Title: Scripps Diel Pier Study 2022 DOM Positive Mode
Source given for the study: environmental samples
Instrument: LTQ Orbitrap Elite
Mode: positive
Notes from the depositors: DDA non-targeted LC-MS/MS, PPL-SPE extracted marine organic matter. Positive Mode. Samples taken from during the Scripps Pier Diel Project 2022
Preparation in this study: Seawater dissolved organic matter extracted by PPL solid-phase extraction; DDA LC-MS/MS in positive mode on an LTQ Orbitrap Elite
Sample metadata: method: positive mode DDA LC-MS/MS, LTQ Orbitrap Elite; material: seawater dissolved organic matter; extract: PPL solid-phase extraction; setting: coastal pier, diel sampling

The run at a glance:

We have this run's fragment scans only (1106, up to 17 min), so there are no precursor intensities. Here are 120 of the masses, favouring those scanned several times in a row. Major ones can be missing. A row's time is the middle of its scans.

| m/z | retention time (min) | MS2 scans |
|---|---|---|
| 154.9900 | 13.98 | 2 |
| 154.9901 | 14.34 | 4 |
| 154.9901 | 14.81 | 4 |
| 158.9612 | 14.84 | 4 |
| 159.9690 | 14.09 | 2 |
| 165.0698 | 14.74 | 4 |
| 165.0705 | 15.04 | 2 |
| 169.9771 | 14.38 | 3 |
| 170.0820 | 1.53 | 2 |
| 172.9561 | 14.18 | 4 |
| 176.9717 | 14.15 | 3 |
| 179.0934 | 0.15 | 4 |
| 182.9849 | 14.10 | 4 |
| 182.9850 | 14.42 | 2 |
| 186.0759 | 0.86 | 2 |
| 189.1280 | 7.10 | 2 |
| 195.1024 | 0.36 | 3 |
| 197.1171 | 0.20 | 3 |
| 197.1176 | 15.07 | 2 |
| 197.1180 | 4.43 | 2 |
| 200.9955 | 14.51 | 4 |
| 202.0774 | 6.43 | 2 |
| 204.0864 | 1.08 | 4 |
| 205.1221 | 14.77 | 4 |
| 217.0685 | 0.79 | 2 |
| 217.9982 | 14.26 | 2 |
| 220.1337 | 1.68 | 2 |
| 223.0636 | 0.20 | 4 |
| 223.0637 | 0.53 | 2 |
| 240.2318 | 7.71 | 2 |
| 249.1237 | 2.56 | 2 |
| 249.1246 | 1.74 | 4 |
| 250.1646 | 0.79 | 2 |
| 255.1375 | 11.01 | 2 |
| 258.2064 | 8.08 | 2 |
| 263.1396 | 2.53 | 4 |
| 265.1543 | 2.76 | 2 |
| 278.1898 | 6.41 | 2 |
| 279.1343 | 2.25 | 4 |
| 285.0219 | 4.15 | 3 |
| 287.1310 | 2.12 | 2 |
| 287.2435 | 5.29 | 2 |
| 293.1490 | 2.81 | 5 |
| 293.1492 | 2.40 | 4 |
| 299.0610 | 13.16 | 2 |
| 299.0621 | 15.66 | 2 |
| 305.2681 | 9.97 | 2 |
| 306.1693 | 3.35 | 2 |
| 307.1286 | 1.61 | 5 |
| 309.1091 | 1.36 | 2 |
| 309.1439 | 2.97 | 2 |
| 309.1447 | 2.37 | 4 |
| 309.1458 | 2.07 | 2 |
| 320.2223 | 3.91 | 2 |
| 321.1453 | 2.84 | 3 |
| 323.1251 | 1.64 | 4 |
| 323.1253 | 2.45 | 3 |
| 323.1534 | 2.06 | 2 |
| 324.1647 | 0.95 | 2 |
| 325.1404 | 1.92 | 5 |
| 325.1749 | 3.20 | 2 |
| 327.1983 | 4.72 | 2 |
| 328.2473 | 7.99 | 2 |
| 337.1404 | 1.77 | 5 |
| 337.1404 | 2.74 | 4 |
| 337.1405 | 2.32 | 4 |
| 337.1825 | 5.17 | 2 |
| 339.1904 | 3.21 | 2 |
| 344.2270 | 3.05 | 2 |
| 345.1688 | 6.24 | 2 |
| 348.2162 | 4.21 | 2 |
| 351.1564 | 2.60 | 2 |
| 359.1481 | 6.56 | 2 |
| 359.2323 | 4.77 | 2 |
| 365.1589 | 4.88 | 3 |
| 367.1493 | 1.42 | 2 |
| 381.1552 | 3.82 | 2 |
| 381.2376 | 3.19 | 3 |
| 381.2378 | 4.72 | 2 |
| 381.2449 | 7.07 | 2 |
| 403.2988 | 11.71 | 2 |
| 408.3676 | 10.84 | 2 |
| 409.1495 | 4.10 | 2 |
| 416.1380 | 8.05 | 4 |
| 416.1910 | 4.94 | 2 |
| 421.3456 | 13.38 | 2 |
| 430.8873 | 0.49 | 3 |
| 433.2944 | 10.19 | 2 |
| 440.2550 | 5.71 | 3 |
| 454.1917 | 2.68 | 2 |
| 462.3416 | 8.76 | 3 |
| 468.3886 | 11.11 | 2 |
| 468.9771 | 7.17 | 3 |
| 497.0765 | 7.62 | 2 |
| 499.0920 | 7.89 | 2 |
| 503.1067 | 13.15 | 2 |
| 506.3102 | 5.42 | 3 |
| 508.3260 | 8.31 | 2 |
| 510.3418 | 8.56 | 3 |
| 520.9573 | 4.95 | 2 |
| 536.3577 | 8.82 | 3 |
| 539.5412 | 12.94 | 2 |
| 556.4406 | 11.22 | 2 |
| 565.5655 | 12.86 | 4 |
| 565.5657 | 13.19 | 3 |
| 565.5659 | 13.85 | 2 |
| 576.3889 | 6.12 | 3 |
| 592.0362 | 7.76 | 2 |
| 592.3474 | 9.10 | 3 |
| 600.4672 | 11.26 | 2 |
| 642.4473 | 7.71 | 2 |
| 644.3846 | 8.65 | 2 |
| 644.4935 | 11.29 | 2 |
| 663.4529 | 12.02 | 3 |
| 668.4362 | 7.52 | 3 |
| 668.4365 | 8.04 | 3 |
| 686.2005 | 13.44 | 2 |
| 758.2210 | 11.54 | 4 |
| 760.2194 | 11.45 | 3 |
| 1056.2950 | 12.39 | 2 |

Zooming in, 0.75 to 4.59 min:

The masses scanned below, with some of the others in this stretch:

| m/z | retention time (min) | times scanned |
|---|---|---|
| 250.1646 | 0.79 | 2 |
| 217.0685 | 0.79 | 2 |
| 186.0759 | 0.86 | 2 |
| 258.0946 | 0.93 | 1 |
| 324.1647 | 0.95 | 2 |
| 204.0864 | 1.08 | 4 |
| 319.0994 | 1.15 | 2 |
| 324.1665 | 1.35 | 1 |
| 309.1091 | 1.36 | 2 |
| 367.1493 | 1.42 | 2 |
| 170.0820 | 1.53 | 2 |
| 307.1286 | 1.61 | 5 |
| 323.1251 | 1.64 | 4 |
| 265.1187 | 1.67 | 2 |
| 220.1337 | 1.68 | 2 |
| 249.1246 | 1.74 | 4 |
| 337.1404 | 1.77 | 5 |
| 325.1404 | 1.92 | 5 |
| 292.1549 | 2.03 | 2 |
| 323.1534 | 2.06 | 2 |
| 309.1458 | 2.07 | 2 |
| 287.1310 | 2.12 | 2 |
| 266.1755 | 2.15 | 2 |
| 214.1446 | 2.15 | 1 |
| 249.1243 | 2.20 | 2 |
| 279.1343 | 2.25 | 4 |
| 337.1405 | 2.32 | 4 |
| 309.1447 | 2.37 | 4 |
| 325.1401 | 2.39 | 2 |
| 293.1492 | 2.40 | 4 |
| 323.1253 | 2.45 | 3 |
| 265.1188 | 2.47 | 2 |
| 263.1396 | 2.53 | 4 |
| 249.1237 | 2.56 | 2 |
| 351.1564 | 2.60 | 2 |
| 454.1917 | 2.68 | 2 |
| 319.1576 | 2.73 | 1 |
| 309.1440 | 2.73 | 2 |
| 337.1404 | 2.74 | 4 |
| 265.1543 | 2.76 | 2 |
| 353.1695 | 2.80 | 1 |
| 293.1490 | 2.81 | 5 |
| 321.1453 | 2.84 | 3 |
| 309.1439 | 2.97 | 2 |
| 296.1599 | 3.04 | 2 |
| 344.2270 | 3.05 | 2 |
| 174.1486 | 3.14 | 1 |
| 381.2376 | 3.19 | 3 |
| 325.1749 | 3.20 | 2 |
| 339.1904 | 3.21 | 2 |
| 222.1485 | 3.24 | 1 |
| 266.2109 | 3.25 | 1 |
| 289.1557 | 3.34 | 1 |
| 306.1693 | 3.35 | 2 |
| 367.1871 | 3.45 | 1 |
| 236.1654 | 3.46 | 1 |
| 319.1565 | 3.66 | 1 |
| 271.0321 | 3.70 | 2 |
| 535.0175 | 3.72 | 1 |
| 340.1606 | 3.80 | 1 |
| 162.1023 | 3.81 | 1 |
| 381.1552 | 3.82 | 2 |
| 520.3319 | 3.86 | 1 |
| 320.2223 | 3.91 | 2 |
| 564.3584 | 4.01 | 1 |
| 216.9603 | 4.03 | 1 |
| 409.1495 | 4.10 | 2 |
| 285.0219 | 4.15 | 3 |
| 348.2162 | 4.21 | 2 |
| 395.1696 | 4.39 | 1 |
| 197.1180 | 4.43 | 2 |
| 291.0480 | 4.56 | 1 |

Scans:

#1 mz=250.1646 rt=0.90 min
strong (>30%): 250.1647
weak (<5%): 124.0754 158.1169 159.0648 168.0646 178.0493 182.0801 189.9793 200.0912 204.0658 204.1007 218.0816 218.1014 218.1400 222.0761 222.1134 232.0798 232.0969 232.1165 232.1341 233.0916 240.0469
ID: Best ion formula, uncertain: C11H24NO5+. This spectrum alone may not be enough to confirm it.

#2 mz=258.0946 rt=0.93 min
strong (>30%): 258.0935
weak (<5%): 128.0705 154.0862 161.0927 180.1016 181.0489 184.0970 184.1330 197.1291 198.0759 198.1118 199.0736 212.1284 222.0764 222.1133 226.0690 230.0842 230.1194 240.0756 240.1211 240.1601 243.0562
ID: Precursor loses CH4O to 226.0690. Fragments with one fitting formula: 128.0705 C6H10NO2+.

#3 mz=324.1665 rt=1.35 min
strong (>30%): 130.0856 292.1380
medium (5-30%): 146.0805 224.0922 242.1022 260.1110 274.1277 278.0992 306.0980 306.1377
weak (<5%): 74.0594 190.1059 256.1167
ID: Fragments with one fitting formula: 146.0805 C6H12NO3+, 130.0856 C6H12NO2+.

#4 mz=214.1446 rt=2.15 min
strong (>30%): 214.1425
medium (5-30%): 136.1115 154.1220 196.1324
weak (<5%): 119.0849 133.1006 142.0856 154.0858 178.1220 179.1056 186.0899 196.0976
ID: Precursor loses H2O to 196.1324, 2 H2O to 178.1220, C2H4O2 to 154.1220. Fragments with one fitting formula: 154.1220 C9H16NO+, 142.0856 C7H12NO2+, 136.1115 C9H14N+.

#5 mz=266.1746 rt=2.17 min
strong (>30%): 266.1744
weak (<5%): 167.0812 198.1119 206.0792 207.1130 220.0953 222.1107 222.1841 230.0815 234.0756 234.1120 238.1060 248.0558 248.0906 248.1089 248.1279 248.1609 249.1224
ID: Composition C15H24NO3+; not identified further. This scan alone may not settle the call.

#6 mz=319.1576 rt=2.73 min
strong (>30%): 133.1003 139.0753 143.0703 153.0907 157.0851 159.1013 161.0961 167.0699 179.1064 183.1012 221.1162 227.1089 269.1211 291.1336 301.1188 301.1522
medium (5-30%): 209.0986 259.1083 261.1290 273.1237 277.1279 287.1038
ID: Fragments with one fitting formula: 159.1013 C8H15O3+, 157.0851 C8H13O3+, 153.0907 C9H13O2+, 139.0753 C8H11O2+, 133.1003 C10H13+.

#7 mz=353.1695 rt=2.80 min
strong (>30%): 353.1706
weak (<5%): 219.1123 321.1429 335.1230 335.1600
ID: Best ion formula, uncertain: C17H25N2O6+. This scan alone may not settle the call.

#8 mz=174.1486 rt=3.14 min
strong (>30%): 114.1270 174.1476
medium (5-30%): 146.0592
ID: Ion C9H20NO2+, likely [M+H]+ of C9H19NO2; structure open. Confidence 0.98.
Structure candidates for C9H19NO2 [M+H]+, most likely first: 3-(hexylamino)propanoic acid, CCCCCCNCCC(=O)O: 0.09; Imagabalin, CCCC(C)CC(N)CC(=O)O: 0.07; none of these: 0.84
Annotated peaks: m/z 114.1270 C7H16N+ (C2H4O2 lost); m/z 174.1476 C9H20NO2+ precursor

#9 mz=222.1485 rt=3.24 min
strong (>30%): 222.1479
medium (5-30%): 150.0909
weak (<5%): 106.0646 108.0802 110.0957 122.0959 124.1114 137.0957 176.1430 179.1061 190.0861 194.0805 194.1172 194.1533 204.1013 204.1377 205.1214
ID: Composition C13H20NO2+; not identified further. Confidence 1.00.
Annotated peaks: m/z 106.0646 C7H8N+; m/z 108.0802 C7H10N+; m/z 110.0957 C7H12N+; m/z 122.0959 C8H12N+; m/z 124.1114 C8H14N+ (C5H6O2 lost); m/z 137.0957 C9H13O+ (C4H7NO lost); m/z 150.0909 C9H12NO+ (C4H8O lost); m/z 176.1430 C12H18N+ (CH2O2 lost); m/z 179.1061 C11H15O2+ (C2H5N lost); m/z 194.1172 C11H16NO2+ (C2H4 lost); m/z 194.1533 C12H20NO+ (CO lost); m/z 204.1377 C13H18NO+ (H2O lost); m/z 205.1214 C13H17O2+ (NH3 lost); m/z 222.1479 C13H20NO2+ precursor

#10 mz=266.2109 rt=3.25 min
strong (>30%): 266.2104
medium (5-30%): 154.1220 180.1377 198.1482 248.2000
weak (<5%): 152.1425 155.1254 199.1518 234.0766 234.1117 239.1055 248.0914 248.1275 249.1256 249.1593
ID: Composition C16H28NO2+; not identified further. Confidence 0.99.
Annotated peaks: m/z 152.1425 C10H18N+; m/z 154.1220 C9H16NO+; m/z 180.1377 C11H18NO+ (C5H10O lost); m/z 198.1482 C11H20NO2+ (C5H8 lost); m/z 248.2000 C16H26NO+ (H2O lost); m/z 266.2104 C16H28NO2+ precursor

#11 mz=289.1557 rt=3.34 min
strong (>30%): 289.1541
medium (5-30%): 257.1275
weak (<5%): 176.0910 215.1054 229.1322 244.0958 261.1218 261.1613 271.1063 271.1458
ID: Tentatively COC(=O)c1ccc(C)cc1C1=NC(C)(C(C)C)C(=O)N1 (C16H20N2O3, [M+H]+). Confidence 0.59.
Structure candidates for C16H20N2O3 [M+H]+, most likely first: COC(=O)c1ccc(C)cc1C1=NC(C)(C(C)C)C(=O)N1: 0.59; Imazamethabenz methyl (meta), COC(=O)c1cc(C)ccc1C1=NC(C)(C(C)C)C(=O)N1: 0.16; Rollipyrrole, C=CC1=C(C)C(=O)NC1(C=C1NC(=O)C(CC)=C1C)OC: 0.06; CCC1=C(C)C(=O)NC1=Cc1[nH]c(C)c(C(=O)OC)c1C: 0.04; none of these: 0.15
Annotated peaks: m/z 215.1054 C14H15O2+ (C2H6N2O lost); m/z 229.1322 C14H17N2O+ (C2H4O2 lost); m/z 244.0958 C14H14NO3+ (C2H7N lost); m/z 257.1275 C15H17N2O2+ (CH4O lost); m/z 261.1218 C14H17N2O3+ (C2H4 lost); m/z 289.1541 C16H21N2O3+ precursor

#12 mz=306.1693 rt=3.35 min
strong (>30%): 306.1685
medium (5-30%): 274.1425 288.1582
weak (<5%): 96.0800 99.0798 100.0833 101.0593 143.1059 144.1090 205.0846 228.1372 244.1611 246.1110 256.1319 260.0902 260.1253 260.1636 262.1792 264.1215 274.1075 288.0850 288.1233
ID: Ion C17H24NO4+, likely [M+H]+ of C17H23NO4; structure open. Confidence 0.91.
Structure candidates for C17H23NO4 [M+H]+, most likely first: COC1CC=C2CCN3CCCC4(O)COC(=O)C=C4C23C1: 0.21; COC1CC=C2CCN3CCCC4(CO)OC(=O)C=C4C23C1: 0.06; CCC1=CC2CC3(OC(=O)C=C13)C1CCC(C(OC)OC)N21: 0.04; COC(=O)CCC1CC2=CC(=O)OC23CC1N1CCCCC13 (in silico): 0.03; none of these: 0.66
Annotated peaks: m/z 96.0800 C6H10N+; m/z 99.0798 C6H11O+; m/z 101.0593 C5H9O2+; m/z 143.1059 C8H15O2+; m/z 205.0846 C12H13O3+; m/z 228.1372 C15H18NO+ (C2H6O3 lost); m/z 246.1110 C14H16NO3+ (C3H8O lost); m/z 256.1319 C16H18NO2+; m/z 260.1636 C16H22NO2+ (CH2O2 lost); m/z 262.1792 C16H24NO2+ (CO2 lost); m/z 264.1215 C14H18NO4+ (C3H6 lost); m/z 274.1425 C16H20NO3+ (CH4O lost); m/z 288.1582 C17H22NO3+ (H2O lost); m/z 306.1685 C17H24NO4+ precursor

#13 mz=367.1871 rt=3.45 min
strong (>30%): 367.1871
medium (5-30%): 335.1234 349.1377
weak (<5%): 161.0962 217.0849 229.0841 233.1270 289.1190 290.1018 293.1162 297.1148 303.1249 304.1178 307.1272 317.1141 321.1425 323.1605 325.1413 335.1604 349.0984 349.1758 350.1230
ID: Best ion formula, uncertain: C21H28NaO4+.

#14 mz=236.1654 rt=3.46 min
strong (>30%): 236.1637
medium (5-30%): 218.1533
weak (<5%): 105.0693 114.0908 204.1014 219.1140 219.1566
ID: Precursor loses H2O to 218.1533. Fragments with one fitting formula: 114.0908 C6H12NO+, 105.0693 C8H9+.

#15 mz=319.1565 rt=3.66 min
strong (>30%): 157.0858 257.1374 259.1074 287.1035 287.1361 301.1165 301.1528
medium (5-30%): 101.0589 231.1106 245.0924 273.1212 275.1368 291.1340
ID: Fragments with one fitting formula: 157.0858 C8H13O3+, 101.0589 C5H9O2+.

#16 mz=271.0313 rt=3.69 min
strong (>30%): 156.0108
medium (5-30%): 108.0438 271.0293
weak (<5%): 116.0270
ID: [M+H]+ of C9H10N4O2S2: sulfamethizole, Cc1nnc(NS(=O)(=O)c2ccc(N)cc2)s1. Confidence 0.93. Class: Benzene and substituted derivatives.
Structure candidates for C9H10N4O2S2 [M+H]+, most likely first: sulfamethizole, Cc1nnc(NS(=O)(=O)c2ccc(N)cc2)s1: 0.93; none of these: 0.07
Annotated peaks: m/z 108.0438 C6H6NO+; m/z 116.0270 C3H6N3S+; m/z 156.0108 C6H6NO2S+; m/z 271.0293 C9H11N4O2S2+ precursor

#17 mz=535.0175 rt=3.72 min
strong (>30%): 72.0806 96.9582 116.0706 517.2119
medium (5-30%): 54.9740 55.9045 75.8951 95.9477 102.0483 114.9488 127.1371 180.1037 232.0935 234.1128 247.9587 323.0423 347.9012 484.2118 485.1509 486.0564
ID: Fragments with one fitting formula: 116.0706 C5H10NO2+, 72.0806 C4H10N+.

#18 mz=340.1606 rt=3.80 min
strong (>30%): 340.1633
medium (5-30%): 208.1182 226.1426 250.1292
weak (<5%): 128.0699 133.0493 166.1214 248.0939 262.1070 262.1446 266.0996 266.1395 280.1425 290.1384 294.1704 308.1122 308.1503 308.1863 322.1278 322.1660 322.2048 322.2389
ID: Precursor loses C5H8O4 to 208.1182. Fragments with one fitting formula: 133.0493 C5H9O4+, 128.0699 C6H10NO2+.

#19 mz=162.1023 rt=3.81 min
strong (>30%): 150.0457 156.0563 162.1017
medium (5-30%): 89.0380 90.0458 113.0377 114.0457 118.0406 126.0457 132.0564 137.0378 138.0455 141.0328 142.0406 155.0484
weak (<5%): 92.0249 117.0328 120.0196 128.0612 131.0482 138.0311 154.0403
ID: Fragments with one fitting formula: 89.0380 C7H5+.

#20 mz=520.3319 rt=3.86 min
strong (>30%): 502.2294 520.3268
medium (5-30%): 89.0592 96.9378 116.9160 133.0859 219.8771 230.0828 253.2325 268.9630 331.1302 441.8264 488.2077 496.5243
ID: Best ion formula, uncertain: C22H50NO12+.

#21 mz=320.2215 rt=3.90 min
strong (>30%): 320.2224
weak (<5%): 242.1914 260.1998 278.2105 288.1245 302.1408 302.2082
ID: Composition C19H30NO3+; not identified further. Confidence 1.00.
Structure candidates for C19H29NO3 [M+H]+, most likely first: Penicolinate E, COC(=O)c1ccc(CCCCCCCCCCC(C)=O)cn1: 0.15; none of these: 0.85
Annotated peaks: m/z 260.1998 C17H26NO+ (C2H4O2 lost); m/z 278.2105 C17H28NO2+ (C2H2O lost); m/z 320.2224 C19H30NO3+ precursor

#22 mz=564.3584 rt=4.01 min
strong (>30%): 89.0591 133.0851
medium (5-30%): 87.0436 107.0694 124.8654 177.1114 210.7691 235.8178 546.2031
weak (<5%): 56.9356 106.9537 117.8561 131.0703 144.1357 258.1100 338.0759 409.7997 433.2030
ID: [M+NH4]+ of C24H50O13: dodecaethylene glycol, OCCOCCOCCOCCOCCOCCOCCOCCOCCOCCOCCOCCO. Confidence 0.94. Class: Organooxygen compounds.
Structure candidates for C24H50O13 [M+NH4]+, most likely first: dodecaethylene glycol, OCCOCCOCCOCCOCCOCCOCCOCCOCCOCCOCCOCCO: 0.94; none of these: 0.06
Annotated peaks: m/z 87.0436 C4H7O2+; m/z 89.0591 C4H9O2+; m/z 107.0694 C4H11O3+; m/z 131.0703 C6H11O3+; m/z 133.0851 C6H13O3+; m/z 177.1114 C8H17O4+

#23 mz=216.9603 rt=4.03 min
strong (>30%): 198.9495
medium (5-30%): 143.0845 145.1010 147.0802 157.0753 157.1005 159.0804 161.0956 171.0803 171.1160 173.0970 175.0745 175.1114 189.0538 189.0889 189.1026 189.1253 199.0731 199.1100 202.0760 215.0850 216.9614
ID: Composition C6H6BrN2O2+; not identified further. This scan alone may not settle the call.

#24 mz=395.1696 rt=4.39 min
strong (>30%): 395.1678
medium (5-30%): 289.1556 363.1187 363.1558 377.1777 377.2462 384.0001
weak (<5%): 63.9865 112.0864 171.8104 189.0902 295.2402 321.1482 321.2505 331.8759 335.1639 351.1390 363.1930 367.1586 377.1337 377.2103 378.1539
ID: Best ion formula, uncertain: C20H27O8+. This spectrum alone may not be enough to confirm it.

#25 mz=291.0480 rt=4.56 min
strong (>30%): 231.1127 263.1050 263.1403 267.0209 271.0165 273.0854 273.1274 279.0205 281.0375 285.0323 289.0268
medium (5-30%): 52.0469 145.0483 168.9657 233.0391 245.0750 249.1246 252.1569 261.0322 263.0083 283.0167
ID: Reads as metal adduct ion. Confidence 0.51.

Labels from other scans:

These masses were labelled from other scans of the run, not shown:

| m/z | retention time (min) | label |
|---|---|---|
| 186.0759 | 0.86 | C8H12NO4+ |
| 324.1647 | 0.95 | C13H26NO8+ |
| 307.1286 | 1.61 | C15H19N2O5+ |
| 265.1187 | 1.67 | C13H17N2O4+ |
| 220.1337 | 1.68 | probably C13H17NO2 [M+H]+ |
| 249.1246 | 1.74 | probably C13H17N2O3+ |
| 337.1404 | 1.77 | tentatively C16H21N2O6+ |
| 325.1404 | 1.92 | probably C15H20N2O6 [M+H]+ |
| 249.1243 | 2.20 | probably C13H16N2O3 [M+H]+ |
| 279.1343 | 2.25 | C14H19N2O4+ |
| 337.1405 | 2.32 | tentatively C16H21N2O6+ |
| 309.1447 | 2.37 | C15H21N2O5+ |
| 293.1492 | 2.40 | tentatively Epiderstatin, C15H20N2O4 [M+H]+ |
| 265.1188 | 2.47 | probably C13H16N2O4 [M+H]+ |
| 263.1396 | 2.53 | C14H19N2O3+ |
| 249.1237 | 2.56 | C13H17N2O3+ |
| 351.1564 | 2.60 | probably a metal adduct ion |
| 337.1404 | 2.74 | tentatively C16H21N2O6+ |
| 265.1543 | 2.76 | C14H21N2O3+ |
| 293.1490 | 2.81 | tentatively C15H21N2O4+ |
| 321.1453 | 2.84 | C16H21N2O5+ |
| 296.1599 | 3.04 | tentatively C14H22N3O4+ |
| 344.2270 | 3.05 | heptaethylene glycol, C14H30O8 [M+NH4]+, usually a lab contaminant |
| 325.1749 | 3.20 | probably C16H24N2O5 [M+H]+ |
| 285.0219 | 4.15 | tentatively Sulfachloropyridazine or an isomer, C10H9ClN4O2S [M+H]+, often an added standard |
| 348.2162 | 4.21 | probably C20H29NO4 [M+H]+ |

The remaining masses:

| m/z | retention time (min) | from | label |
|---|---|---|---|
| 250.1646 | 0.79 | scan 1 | tentatively C11H24NO5+ |
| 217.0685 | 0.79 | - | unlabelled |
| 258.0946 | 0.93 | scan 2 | unlabelled |
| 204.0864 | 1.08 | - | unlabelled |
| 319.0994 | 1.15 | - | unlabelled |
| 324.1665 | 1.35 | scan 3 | unlabelled |
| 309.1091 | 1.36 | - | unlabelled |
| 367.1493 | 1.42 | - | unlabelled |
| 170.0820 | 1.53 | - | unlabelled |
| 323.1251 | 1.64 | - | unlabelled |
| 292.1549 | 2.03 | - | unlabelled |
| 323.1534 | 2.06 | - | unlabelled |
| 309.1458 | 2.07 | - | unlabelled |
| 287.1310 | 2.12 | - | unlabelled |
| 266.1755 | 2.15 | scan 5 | probably C15H24NO3+ |
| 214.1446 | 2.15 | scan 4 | unlabelled |
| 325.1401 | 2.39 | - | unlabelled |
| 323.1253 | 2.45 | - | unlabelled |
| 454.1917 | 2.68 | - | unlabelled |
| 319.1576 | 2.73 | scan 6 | unlabelled |
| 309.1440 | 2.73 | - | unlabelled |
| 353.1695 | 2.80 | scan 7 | tentatively C17H25N2O6+ |
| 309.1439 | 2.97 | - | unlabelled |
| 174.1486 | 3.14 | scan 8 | probably C9H19NO2 [M+H]+ |
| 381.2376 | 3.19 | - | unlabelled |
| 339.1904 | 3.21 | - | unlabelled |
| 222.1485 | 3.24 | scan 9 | C13H20NO2+ |
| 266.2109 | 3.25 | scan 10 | C16H28NO2+ |
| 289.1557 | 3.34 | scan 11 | tentatively COC(=O)c1ccc(C)cc1C1=NC(C)(C(C)C)C(=O)N1, C16H20N2O3 [M+H]+ |
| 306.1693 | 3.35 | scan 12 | probably C17H23NO4 [M+H]+ |
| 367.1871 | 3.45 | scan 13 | tentatively C21H28NaO4+ |
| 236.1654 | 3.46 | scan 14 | unlabelled |
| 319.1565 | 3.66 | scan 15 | unlabelled |
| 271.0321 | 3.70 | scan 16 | sulfamethizole, C9H10N4O2S2 [M+H]+, often an added standard |
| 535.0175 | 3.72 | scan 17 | unlabelled |
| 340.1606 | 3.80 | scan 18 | unlabelled |
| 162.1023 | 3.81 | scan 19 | unlabelled |
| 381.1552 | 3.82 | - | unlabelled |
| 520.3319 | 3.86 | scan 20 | tentatively C22H50NO12+ |
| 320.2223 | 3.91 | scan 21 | C19H30NO3+ |
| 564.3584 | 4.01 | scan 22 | dodecaethylene glycol, C24H50O13 [M+NH4]+, usually a lab contaminant |
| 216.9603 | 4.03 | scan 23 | probably C6H6BrN2O2+ |
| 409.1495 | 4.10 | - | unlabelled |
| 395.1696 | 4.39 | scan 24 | tentatively C20H27O8+ |
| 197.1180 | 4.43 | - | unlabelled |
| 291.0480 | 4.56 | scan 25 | probably a metal adduct ion |